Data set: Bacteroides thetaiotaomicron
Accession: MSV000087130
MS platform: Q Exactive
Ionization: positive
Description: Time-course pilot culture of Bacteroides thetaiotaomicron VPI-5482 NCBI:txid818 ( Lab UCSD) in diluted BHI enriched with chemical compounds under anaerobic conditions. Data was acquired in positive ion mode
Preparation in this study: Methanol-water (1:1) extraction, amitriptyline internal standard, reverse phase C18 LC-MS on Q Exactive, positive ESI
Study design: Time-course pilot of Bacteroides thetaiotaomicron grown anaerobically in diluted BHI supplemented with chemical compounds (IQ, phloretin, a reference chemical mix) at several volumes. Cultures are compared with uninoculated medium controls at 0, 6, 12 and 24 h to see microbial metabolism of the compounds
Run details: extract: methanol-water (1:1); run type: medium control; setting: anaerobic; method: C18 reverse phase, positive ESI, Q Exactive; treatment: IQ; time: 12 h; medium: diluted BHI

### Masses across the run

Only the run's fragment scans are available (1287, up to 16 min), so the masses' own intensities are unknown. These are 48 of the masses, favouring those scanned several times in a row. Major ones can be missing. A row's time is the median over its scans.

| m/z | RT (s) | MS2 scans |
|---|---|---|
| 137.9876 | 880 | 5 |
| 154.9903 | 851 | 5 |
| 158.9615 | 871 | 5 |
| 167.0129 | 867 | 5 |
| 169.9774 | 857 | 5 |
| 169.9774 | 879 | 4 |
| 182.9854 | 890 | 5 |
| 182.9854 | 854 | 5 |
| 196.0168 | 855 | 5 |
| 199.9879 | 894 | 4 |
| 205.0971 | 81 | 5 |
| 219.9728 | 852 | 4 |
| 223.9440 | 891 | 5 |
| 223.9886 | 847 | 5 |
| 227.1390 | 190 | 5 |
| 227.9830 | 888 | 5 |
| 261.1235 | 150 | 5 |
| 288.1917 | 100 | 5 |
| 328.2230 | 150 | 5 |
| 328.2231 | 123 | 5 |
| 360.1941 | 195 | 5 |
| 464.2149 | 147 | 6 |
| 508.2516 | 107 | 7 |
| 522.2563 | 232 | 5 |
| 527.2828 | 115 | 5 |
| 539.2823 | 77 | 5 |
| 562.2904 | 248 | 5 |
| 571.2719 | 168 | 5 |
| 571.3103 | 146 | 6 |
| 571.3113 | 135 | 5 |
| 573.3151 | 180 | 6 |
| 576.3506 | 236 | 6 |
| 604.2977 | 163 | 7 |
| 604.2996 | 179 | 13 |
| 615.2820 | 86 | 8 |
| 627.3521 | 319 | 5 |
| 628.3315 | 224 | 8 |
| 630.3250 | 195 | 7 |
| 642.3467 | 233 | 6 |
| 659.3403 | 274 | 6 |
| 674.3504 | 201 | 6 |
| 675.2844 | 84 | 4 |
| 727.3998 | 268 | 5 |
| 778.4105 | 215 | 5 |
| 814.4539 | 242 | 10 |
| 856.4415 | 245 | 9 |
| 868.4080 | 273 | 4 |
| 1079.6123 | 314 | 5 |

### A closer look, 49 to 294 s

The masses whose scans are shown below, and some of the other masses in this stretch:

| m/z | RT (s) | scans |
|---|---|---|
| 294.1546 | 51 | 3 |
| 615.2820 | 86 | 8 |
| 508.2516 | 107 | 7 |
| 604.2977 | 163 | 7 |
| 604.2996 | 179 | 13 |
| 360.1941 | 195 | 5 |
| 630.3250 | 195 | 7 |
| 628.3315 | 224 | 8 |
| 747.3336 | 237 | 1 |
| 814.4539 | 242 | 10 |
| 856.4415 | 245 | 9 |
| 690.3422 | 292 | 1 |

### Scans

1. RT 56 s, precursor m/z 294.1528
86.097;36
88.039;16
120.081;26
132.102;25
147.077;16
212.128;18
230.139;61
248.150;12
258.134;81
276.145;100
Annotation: C12H24NO7+; most likely C12H23NO7 as [M+H]+. No structure assigned. Likely class: Carboxylic acids and derivatives.
Candidates for C12H23NO7 [M+H]+, with the chance of each: 0.07 CC(C)CC(NC(C=O)C(O)C(O)C(O)CO)C(=O)O | 0.06 CC(C)CC(NCC(=O)C(O)C(O)C(O)CO)C(=O)O | 0.87 something else
Peak assignments: 86.097 C5H12N+ | 88.039 C3H6NO2+ | 120.081 C8H10N+ | 132.102 C6H14NO2+ (C6H10O5 lost) | 212.128 C11H18NO3+ | 230.139 C11H20NO4+ (CH2O2 + H2O lost) | 248.150 C11H22NO5+ (CH2O2 lost) | 258.134 C12H20NO5+ (2 H2O lost) | 276.145 C12H22NO6+ (H2O lost)

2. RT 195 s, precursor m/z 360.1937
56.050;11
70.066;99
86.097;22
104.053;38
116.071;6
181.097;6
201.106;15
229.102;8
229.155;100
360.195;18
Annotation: Composition C16H30N3O4S+; not identified further. Likely class: Carboxylic acids and derivatives. Possibly formed in the source.
Peak assignments: 56.050 C3H6N+ | 70.066 C4H8N+ | 86.097 C5H12N+ | 104.053 C4H10NS+ | 116.071 C5H10NO2+ | 181.097 C9H13N2O2+ (C7H17NO2S lost) | 201.106 C9H17N2OS+ (C7H13NO3 lost) | 229.102 C10H17N2O2S+ (C6H13NO2 lost) | 229.155 C11H21N2O3+ (C5H9NOS lost) | 360.195 C16H30N3O4S+ (precursor)

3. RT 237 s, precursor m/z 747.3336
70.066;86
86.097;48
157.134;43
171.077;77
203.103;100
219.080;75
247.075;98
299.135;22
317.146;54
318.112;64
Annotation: Formula only (level 4): ion C29H55N4O16S+; adduct uncertain.
Peak assignments: 70.066 C4H8N+ | 86.097 C5H12N+ | 157.134 C8H17N2O+ | 171.077 C7H11N2O3+ | 203.103 C8H15N2O4+

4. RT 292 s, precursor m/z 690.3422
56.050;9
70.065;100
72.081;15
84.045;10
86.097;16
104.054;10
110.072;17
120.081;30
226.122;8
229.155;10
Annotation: C30H49N7NaO10+; most likely C30H49N7O10 as [M+Na]+. No structure assigned. This ion alone may not settle the call.
Peak assignments: 56.050 C3H6N+ | 70.065 C4H8N+ | 72.081 C4H10N+ | 84.045 C4H6NO+ | 86.097 C5H12N+ | 110.072 C5H8N3+ | 120.081 C8H10N+ | 226.122 C15H16NO+

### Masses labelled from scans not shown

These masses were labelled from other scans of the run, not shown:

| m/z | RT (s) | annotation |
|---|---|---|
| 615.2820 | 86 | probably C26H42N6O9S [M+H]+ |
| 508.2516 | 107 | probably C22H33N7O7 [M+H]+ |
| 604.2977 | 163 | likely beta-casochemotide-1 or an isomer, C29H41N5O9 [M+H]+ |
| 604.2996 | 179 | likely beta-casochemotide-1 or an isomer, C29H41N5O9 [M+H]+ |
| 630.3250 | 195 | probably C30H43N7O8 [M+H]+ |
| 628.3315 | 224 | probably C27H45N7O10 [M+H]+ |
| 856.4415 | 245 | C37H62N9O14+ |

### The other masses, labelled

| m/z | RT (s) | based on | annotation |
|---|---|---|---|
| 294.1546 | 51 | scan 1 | probably C12H23NO7 [M+H]+ |
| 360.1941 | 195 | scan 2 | C16H30N3O4S+ |
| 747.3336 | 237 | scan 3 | C29H55N4O16S+ |
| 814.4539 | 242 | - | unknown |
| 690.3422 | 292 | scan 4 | probably C30H49N7O10 [M+Na]+ |